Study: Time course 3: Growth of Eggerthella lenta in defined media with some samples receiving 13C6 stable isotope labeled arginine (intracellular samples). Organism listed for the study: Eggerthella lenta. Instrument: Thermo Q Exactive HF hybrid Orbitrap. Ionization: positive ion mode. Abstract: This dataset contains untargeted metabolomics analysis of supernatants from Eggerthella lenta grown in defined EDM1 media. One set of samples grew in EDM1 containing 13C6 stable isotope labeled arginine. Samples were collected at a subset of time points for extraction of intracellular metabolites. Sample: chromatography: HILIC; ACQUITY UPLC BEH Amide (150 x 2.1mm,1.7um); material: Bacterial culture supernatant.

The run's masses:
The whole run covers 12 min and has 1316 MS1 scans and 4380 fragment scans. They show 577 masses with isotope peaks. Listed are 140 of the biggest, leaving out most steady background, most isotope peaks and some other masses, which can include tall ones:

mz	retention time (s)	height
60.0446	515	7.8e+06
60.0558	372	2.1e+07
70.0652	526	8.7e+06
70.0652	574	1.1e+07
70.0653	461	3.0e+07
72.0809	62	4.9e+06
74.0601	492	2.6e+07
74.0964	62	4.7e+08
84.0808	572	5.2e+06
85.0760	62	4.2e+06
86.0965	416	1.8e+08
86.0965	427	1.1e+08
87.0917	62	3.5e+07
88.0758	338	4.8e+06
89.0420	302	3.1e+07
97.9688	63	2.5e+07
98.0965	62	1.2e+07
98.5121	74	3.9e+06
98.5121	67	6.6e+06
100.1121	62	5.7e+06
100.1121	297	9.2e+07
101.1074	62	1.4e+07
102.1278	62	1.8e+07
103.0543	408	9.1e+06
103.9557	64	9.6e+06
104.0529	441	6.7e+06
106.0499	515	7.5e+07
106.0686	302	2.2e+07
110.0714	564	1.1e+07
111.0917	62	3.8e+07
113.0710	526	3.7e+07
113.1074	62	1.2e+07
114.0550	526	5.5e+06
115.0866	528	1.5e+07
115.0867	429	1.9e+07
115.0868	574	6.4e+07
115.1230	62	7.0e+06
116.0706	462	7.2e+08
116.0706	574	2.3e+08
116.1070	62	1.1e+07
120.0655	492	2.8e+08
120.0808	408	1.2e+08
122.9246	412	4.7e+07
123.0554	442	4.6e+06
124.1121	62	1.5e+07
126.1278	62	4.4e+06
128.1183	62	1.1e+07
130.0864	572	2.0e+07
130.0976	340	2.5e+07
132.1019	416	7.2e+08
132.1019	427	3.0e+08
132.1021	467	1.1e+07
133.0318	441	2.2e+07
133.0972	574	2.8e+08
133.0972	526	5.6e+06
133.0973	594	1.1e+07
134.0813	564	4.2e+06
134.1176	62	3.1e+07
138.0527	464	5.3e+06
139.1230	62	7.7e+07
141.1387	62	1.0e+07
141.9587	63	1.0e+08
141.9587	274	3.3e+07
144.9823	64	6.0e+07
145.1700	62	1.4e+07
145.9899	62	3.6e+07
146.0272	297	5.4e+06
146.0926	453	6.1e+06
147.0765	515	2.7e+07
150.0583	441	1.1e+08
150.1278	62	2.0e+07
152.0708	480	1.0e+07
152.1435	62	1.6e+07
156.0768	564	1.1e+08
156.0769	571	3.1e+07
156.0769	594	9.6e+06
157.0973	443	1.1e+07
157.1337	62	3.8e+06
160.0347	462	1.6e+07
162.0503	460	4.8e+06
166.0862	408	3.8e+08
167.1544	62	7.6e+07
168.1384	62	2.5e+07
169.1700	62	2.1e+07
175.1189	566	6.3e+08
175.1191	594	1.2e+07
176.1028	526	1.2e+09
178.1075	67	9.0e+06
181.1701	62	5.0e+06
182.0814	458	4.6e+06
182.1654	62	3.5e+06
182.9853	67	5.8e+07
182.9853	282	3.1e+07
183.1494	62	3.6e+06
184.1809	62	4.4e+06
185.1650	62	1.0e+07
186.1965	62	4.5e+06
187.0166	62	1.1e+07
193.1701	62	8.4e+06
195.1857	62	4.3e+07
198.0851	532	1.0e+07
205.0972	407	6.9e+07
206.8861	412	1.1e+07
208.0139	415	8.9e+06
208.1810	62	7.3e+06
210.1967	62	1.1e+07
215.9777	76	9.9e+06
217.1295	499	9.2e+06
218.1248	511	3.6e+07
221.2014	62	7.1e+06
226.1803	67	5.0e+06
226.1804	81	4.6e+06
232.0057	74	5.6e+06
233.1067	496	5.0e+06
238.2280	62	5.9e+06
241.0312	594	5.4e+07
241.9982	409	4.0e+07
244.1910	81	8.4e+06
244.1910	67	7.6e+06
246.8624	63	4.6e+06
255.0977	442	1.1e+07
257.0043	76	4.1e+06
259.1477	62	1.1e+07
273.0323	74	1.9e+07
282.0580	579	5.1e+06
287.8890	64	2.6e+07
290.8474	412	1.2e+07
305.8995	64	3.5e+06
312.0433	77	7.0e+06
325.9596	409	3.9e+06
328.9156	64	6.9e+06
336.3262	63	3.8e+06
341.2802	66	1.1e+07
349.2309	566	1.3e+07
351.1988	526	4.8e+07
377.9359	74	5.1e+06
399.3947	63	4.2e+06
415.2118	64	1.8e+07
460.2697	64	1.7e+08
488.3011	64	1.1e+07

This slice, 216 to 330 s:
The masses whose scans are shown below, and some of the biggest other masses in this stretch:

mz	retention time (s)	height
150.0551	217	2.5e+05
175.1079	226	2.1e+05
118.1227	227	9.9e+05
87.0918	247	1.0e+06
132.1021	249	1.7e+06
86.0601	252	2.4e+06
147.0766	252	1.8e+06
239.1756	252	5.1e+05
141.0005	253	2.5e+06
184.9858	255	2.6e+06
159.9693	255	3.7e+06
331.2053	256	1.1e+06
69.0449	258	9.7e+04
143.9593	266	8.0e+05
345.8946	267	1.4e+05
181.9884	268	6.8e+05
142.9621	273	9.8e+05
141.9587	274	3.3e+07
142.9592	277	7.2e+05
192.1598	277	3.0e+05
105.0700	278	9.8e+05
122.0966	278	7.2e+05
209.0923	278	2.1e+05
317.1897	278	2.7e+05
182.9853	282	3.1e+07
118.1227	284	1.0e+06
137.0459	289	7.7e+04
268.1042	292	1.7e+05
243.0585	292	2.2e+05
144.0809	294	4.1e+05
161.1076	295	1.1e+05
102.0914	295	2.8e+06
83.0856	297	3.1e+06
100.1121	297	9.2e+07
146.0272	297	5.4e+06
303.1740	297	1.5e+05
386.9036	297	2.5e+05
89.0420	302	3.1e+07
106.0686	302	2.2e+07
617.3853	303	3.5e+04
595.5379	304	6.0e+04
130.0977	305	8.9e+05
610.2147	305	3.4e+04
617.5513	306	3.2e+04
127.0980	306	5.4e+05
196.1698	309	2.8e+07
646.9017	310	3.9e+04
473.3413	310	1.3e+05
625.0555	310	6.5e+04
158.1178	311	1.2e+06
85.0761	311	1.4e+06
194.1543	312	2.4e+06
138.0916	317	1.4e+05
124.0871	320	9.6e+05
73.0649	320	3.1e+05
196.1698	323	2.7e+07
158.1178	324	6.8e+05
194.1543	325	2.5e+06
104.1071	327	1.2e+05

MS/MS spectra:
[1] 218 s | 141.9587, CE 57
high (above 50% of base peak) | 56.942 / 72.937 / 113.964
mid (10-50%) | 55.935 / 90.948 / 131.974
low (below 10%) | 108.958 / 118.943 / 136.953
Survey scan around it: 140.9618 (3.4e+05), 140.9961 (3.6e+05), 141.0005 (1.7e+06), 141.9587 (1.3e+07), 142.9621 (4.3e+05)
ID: Likely inorganic or metal-containing ion. Estimated probability 0.80.

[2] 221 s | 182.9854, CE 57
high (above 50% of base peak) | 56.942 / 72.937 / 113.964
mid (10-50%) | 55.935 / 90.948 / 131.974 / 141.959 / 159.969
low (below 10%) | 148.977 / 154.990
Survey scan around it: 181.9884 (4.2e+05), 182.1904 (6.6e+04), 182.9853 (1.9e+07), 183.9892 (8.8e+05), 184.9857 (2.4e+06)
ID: Likely inorganic or metal-containing ion. Estimated probability 0.80.

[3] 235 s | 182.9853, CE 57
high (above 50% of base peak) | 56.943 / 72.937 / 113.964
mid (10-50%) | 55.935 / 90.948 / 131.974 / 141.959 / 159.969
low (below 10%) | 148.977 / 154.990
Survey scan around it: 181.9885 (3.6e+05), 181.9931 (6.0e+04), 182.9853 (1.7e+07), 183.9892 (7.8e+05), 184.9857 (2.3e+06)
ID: Likely inorganic or metal-containing ion. Estimated probability 0.80.

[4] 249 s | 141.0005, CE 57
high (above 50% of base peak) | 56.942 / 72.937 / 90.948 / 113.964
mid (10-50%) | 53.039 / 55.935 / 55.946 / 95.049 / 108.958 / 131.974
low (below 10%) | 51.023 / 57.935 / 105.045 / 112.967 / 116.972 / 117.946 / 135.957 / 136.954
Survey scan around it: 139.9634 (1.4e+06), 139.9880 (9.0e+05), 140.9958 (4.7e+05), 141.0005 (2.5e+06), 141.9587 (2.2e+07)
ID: Likely inorganic or metal-containing ion. Estimated probability 0.80.

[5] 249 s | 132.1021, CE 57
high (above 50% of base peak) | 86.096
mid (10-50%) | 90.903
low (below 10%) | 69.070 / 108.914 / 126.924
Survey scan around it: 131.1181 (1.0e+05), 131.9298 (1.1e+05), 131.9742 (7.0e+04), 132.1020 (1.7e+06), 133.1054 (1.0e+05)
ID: Tentatively Leucine, CC(C)CC(N)C(=O)O or a related isomer (C6H13NO2, [M+H]+). Estimated probability 0.56.
Peaks: 86.096 C5H12N+ | 69.070 C5H9+

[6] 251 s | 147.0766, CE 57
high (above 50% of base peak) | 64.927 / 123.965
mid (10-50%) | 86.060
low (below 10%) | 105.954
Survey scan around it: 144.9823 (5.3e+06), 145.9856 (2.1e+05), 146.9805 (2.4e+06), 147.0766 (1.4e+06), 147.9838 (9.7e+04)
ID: Ion formula C5H11N2O3+; adduct and structure open. This scan alone may not settle the call. Some main peaks are unassigned, so the spectrum may be mixed. The spectrum may be mixed.

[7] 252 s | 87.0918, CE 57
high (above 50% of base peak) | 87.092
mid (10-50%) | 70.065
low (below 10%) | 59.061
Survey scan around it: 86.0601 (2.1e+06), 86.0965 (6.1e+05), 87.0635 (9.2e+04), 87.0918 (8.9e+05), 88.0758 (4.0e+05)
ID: Likely formula C4H10N2 ([M+H]+, ion C4H11N2+). Estimated probability 0.80.
Peaks: 87.092 precursor | 70.065 C4H8N+ | 59.061 C2H7N2+

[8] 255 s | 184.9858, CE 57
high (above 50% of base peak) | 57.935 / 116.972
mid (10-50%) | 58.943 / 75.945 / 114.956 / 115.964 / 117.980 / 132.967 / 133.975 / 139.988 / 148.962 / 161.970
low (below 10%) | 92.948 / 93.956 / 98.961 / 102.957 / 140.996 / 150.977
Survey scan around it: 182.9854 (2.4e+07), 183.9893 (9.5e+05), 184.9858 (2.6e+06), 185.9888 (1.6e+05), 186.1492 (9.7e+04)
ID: Likely inorganic or metal-containing ion. Estimated probability 0.80.

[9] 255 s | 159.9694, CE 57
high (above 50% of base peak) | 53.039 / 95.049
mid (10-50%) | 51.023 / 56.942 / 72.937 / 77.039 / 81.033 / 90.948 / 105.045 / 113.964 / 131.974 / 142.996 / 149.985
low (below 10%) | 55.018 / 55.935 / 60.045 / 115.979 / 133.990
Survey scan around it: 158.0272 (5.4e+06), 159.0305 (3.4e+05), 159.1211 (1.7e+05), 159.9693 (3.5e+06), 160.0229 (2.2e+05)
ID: Neutral losses: CO to 131.974, CH2O2 to 113.964.

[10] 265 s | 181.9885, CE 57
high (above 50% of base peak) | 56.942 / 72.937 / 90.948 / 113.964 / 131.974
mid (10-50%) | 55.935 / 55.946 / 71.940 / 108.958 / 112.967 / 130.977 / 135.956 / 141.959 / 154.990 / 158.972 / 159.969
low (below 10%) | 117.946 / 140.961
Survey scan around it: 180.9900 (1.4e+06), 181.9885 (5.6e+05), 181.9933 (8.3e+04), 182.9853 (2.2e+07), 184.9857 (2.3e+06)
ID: Likely inorganic or metal-containing ion. Estimated probability 0.80.

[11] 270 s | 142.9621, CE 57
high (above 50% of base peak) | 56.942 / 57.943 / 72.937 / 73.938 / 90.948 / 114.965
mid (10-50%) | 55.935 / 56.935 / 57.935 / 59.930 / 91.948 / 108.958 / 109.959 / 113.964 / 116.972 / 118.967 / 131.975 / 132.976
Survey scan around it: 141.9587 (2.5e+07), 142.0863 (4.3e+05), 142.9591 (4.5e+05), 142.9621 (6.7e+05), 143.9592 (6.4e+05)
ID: Likely inorganic or metal-containing ion. Estimated probability 0.80. The spectrum may be mixed.

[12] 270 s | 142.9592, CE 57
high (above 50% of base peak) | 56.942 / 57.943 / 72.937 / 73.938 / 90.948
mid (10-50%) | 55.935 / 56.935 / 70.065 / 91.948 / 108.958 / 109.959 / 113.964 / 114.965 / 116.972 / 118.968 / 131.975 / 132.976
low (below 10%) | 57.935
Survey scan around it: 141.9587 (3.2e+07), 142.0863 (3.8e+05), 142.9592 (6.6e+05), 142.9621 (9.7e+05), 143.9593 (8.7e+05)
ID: Likely inorganic or metal-containing ion. Estimated probability 0.80. The spectrum may be mixed.

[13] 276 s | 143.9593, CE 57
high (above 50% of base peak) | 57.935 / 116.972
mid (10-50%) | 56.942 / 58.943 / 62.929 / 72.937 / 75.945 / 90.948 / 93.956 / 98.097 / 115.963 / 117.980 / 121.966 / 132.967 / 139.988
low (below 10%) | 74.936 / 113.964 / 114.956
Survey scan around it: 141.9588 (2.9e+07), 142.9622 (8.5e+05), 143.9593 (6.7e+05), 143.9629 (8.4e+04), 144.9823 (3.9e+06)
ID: Likely inorganic or metal-containing ion. Estimated probability 0.80.

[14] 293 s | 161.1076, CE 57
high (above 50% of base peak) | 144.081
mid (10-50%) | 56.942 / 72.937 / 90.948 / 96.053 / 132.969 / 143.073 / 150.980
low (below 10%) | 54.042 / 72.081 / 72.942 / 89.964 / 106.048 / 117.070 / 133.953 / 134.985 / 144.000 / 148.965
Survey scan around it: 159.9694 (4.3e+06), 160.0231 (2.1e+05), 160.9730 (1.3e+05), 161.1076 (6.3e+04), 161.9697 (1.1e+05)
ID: Likely formula C10H12N2 ([M+H]+, ion C10H13N2+). Some main peaks are unassigned, so the spectrum may be mixed. The spectrum may be mixed.

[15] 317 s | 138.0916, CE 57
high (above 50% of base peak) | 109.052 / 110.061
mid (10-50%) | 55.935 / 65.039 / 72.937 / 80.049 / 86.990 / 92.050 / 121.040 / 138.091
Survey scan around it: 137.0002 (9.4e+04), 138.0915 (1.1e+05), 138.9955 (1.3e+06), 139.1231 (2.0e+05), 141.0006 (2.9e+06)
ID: Likely formula C8H11NO ([M+H]+, ion C8H12NO+). Estimated probability 0.98.
Peaks: 138.091 precursor | 110.061 C6H8NO+ | 109.052 C6H7NO+• | 92.050 C6H6N+ | 80.049 C5H6N+ | 65.039 C5H5+

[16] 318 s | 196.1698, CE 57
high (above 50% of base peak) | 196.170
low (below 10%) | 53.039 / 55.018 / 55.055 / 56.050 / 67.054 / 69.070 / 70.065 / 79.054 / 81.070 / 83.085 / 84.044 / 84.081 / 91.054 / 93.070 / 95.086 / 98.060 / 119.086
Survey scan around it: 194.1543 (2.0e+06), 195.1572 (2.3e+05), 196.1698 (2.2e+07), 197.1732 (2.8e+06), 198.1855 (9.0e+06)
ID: Likely formula C12H21NO ([M+H]+, ion C12H22NO+). Estimated probability 0.75.
Chance of each structure for C12H21NO [M+H]+: 5-[(E)-oct-1-enyl]pyrrolidin-2-one, CCCCCCC=CC1CCC(=O)N1 0.16 | other 0.84
Peaks: 196.170 precursor | 119.086 C9H11+ | 98.060 C5H8NO+ | 95.086 C7H11+ | 93.070 C7H9+ | 91.054 C7H7+ | 84.081 C5H10N+ | 84.044 C4H6NO+ | 83.085 C6H11+ | 81.070 C6H9+ | 79.054 C6H7+ | 70.065 C4H8N+ | 69.070 C5H9+ | 67.054 C5H7+ | 56.050 C3H6N+ | 55.055 C4H7+ | 55.018 C3H3O+ | 53.039 C4H5+

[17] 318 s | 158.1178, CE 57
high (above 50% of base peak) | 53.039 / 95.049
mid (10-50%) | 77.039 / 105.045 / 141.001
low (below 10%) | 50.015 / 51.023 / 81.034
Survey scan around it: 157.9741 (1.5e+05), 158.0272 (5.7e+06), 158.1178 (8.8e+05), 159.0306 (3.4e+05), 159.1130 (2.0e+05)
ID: Ion formula C8H16NO2+; adduct and structure open. Estimated probability 0.98.
Peaks: 95.049 C6H7O+ | 81.034 C5H5O+ | 77.039 C6H5+ | 53.039 C4H5+ | 51.023 C4H3+

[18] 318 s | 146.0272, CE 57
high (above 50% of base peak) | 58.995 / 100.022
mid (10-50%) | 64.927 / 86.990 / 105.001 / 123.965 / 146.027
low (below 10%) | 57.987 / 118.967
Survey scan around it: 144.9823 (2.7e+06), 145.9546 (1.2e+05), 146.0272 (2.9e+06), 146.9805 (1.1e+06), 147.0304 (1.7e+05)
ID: Ion formula C5H8NO2S+; adduct and structure open. Estimated probability 1.00. Class: Carboxylic acids and derivatives.
Peaks: 146.027 precursor | 105.001 C3H5O2S+ | 100.022 C4H6NS+ | 86.990 C3H3OS+ | 58.995 C2H3S+

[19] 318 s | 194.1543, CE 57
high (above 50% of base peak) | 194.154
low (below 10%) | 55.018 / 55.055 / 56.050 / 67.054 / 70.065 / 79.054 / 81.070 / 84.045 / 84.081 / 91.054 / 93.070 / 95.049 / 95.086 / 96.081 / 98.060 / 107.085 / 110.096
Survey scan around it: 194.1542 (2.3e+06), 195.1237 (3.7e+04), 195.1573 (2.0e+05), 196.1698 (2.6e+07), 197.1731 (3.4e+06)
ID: Likely formula C12H19NO ([M+H]+, ion C12H20NO+). Estimated probability 0.86.
Chance of each structure for C12H19NO [M+H]+: 1-azatricyclo[7.3.1.05,13]tridecan-2-one, O=C1CCC2CCCC3CCCN1C32 0.15 | 4-methyl-9-azatricyclo[7.3.0.03,5]dodecan-8-one, CC1C2CCC(=O)N3CCCC3CC12 0.06 | C=CCC1CCCC(=O)N2CCCC12 0.05 | other 0.74
Peaks: 194.154 precursor | 110.096 C7H12N+ | 107.085 C8H11+ | 98.060 C5H8NO+ | 96.081 C6H10N+ | 95.086 C7H11+ | 95.049 C6H7O+ | 93.070 C7H9+ | 91.054 C7H7+ | 84.081 C5H10N+ | 84.045 C4H6NO+ | 81.070 C6H9+ | 79.054 C6H7+ | 70.065 C4H8N+ | 67.054 C5H7+ | 56.050 C3H6N+ | 55.055 C4H7+ | 55.018 C3H3O+

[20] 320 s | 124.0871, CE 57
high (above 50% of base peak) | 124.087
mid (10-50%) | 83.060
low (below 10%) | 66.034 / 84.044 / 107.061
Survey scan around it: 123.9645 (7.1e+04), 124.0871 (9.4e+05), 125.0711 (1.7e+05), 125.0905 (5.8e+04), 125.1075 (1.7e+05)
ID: Ion formula C6H10N3+; adduct and structure open. Estimated probability 1.00.
Peaks: 124.087 precursor | 107.061 C6H7N2+ | 83.060 C4H7N2+ | 66.034 C4H4N+

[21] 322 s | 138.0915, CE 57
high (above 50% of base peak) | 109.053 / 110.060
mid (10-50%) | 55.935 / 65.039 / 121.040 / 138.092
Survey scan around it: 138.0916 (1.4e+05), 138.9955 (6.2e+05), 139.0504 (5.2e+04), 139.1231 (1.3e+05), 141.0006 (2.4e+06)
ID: Likely formula C8H11NO ([M+H]+, ion C8H12NO+). Estimated probability 0.98.
Peaks: 138.092 precursor | 110.060 C6H8NO+ | 109.053 C6H7NO+• | 65.039 C5H5+

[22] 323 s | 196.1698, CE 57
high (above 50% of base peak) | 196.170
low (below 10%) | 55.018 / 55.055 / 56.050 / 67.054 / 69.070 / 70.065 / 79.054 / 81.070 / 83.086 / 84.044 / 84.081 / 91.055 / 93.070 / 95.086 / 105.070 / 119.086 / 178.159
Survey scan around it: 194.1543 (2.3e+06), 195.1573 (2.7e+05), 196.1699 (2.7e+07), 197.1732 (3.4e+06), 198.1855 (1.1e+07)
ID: Likely formula C12H21NO ([M+H]+, ion C12H22NO+). Estimated probability 0.75.
Chance of each structure for C12H21NO [M+H]+: 5-[(E)-oct-1-enyl]pyrrolidin-2-one, CCCCCCC=CC1CCC(=O)N1 0.16 | other 0.84
Peaks: 196.170 precursor | 178.159 C12H20N+ | 119.086 C9H11+ | 105.070 C8H9+ | 95.086 C7H11+ | 93.070 C7H9+ | 91.055 C7H7+ | 84.081 C5H10N+ | 84.044 C4H6NO+ | 83.086 C6H11+ | 81.070 C6H9+ | 79.054 C6H7+ | 70.065 C4H8N+ | 69.070 C5H9+ | 67.054 C5H7+ | 56.050 C3H6N+ | 55.055 C4H7+ | 55.018 C3H3O+

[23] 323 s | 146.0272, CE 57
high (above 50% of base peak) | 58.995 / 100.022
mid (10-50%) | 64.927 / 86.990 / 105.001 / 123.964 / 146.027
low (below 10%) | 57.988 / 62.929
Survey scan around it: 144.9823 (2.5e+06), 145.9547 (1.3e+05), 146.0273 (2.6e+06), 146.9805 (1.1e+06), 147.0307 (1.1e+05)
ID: Ion formula C5H8NO2S+; adduct and structure open. Estimated probability 1.00. Class: Carboxylic acids and derivatives.
Peaks: 146.027 precursor | 105.001 C3H5O2S+ | 100.022 C4H6NS+ | 86.990 C3H3OS+ | 58.995 C2H3S+

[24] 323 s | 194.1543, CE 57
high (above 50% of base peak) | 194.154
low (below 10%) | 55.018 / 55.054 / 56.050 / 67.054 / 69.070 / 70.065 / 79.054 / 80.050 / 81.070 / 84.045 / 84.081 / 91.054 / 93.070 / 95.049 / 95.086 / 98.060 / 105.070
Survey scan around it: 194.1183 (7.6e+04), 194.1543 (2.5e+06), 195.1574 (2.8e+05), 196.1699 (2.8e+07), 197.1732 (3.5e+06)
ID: Likely formula C12H19NO ([M+H]+, ion C12H20NO+). Estimated probability 0.86.
Chance of each structure for C12H19NO [M+H]+: 1-azatricyclo[7.3.1.05,13]tridecan-2-one, O=C1CCC2CCCC3CCCN1C32 0.15 | 4-methyl-9-azatricyclo[7.3.0.03,5]dodecan-8-one, CC1C2CCC(=O)N3CCCC3CC12 0.06 | C=CCC1CCCC(=O)N2CCCC12 0.05 | other 0.74
Peaks: 194.154 precursor | 105.070 C8H9+ | 98.060 C5H8NO+ | 95.086 C7H11+ | 95.049 C6H7O+ | 93.070 C7H9+ | 91.054 C7H7+ | 84.081 C5H10N+ | 84.045 C4H6NO+ | 81.070 C6H9+ | 80.050 C5H6N+ | 79.054 C6H7+ | 70.065 C4H8N+ | 69.070 C5H9+ | 67.054 C5H7+ | 56.050 C3H6N+ | 55.054 C4H7+ | 55.018 C3H3O+

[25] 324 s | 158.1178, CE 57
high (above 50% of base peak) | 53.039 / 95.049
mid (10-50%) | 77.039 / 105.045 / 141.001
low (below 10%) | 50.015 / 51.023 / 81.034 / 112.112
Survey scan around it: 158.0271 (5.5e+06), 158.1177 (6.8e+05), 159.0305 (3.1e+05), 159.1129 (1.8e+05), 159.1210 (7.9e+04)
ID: Ion formula C8H16NO2+; adduct and structure open. Estimated probability 0.98.
Peaks: 112.112 C7H14N+ | 95.049 C6H7O+ | 81.034 C5H5O+ | 77.039 C6H5+ | 53.039 C4H5+ | 51.023 C4H3+

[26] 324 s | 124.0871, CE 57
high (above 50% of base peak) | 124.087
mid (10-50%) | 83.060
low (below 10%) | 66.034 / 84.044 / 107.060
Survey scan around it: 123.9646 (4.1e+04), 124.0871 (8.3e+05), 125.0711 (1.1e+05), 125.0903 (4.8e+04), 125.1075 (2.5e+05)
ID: Ion formula C6H10N3+; adduct and structure open. Estimated probability 1.00.
Peaks: 124.087 precursor | 107.060 C6H7N2+ | 83.060 C4H7N2+ | 66.034 C4H4N+

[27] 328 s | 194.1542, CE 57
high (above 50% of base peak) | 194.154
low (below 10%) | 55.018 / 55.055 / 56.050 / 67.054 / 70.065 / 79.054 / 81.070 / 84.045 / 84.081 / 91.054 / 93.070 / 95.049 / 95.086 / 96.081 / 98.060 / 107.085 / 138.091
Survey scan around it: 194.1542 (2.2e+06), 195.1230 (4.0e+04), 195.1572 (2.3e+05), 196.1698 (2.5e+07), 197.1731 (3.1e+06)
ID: Likely formula C12H19NO ([M+H]+, ion C12H20NO+). Estimated probability 0.86.
Chance of each structure for C12H19NO [M+H]+: 1-azatricyclo[7.3.1.05,13]tridecan-2-one, O=C1CCC2CCCC3CCCN1C32 0.15 | 4-methyl-9-azatricyclo[7.3.0.03,5]dodecan-8-one, CC1C2CCC(=O)N3CCCC3CC12 0.06 | C=CCC1CCCC(=O)N2CCCC12 0.05 | other 0.74
Peaks: 194.154 precursor | 138.091 C8H12NO+ | 107.085 C8H11+ | 98.060 C5H8NO+ | 96.081 C6H10N+ | 95.086 C7H11+ | 95.049 C6H7O+ | 93.070 C7H9+ | 91.054 C7H7+ | 84.081 C5H10N+ | 84.045 C4H6NO+ | 81.070 C6H9+ | 79.054 C6H7+ | 70.065 C4H8N+ | 67.054 C5H7+ | 56.050 C3H6N+ | 55.055 C4H7+ | 55.018 C3H3O+

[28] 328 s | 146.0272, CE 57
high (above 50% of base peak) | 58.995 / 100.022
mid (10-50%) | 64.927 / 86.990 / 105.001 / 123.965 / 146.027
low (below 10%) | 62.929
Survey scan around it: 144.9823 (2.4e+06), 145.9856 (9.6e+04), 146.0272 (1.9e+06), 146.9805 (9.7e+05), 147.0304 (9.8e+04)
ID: Ion formula C5H8NO2S+; adduct and structure open. Estimated probability 1.00. Class: Carboxylic acids and derivatives.
Peaks: 146.027 precursor | 105.001 C3H5O2S+ | 100.022 C4H6NS+ | 86.990 C3H3OS+ | 58.995 C2H3S+

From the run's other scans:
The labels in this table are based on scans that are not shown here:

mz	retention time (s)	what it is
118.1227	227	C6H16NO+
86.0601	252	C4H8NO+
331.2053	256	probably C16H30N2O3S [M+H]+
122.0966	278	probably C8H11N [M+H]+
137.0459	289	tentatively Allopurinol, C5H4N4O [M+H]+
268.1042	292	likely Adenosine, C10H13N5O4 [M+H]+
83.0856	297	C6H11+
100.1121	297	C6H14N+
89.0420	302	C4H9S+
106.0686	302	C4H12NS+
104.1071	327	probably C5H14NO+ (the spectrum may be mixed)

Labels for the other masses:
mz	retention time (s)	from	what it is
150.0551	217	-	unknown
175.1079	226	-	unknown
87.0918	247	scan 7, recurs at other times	probably C4H10N2 [M+H]+ (perhaps background, or a peak's tail)
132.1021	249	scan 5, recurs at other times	tentatively Leucine or an isomer, C6H13NO2 [M+H]+ (perhaps background, or a peak's tail)
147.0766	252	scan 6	probably C5H11N2O3+ (the spectrum may be mixed)
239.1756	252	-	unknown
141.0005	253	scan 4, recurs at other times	probably an inorganic or metal-containing ion (perhaps background, or a peak's tail)
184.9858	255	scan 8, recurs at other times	probably an inorganic or metal-containing ion (perhaps background, or a peak's tail)
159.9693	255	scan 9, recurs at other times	unknown (perhaps background, or a peak's tail)
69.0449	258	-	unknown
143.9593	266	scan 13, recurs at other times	probably an inorganic or metal-containing ion (perhaps background, or a peak's tail)
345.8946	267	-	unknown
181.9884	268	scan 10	probably an inorganic or metal-containing ion
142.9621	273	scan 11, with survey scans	probably an isotope peak of 141.9587
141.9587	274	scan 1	probably an inorganic or metal-containing ion
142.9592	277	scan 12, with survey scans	probably an isotope peak of 141.9587
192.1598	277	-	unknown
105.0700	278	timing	probably [M+H-NH3]+ of the molecule that gives 122.0966 (C8H11N)
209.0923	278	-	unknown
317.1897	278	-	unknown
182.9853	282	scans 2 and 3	probably an inorganic or metal-containing ion
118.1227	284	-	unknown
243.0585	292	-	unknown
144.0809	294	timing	probably [M+H-NH3]+ of the molecule that gives 161.1076 (C10H12N2)
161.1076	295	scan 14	probably C10H12N2 [M+H]+ (the spectrum may be mixed)
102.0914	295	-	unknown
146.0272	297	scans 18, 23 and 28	C5H8NO2S+
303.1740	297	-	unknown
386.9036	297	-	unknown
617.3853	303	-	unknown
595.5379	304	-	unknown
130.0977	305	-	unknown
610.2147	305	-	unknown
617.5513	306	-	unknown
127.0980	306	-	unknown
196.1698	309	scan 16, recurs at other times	probably C12H21NO [M+H]+ (perhaps background, or a peak's tail)
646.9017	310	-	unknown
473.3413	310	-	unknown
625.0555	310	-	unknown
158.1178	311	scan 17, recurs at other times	C8H16NO2+ (perhaps background, or a peak's tail)
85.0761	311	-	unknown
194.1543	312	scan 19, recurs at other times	probably C12H19NO [M+H]+ (perhaps background, or a peak's tail)
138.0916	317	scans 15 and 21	probably C8H11NO [M+H]+
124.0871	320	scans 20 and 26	C6H10N3+
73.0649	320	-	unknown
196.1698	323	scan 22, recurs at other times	probably C12H21NO [M+H]+ (perhaps background, or a peak's tail)
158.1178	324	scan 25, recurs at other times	C8H16NO2+ (perhaps background, or a peak's tail)
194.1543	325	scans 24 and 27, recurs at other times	probably C12H19NO [M+H]+ (perhaps background, or a peak's tail)

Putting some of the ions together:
- At 278 s, 2 masses probably come from one molecule, C8H11N: 122.0966 [M+H]+ and 105.0700 [M+H-NH3]+.
- At 295 s, 2 masses probably come from one molecule, C10H12N2: 161.1076 [M+H]+ and 144.0809 [M+H-NH3]+.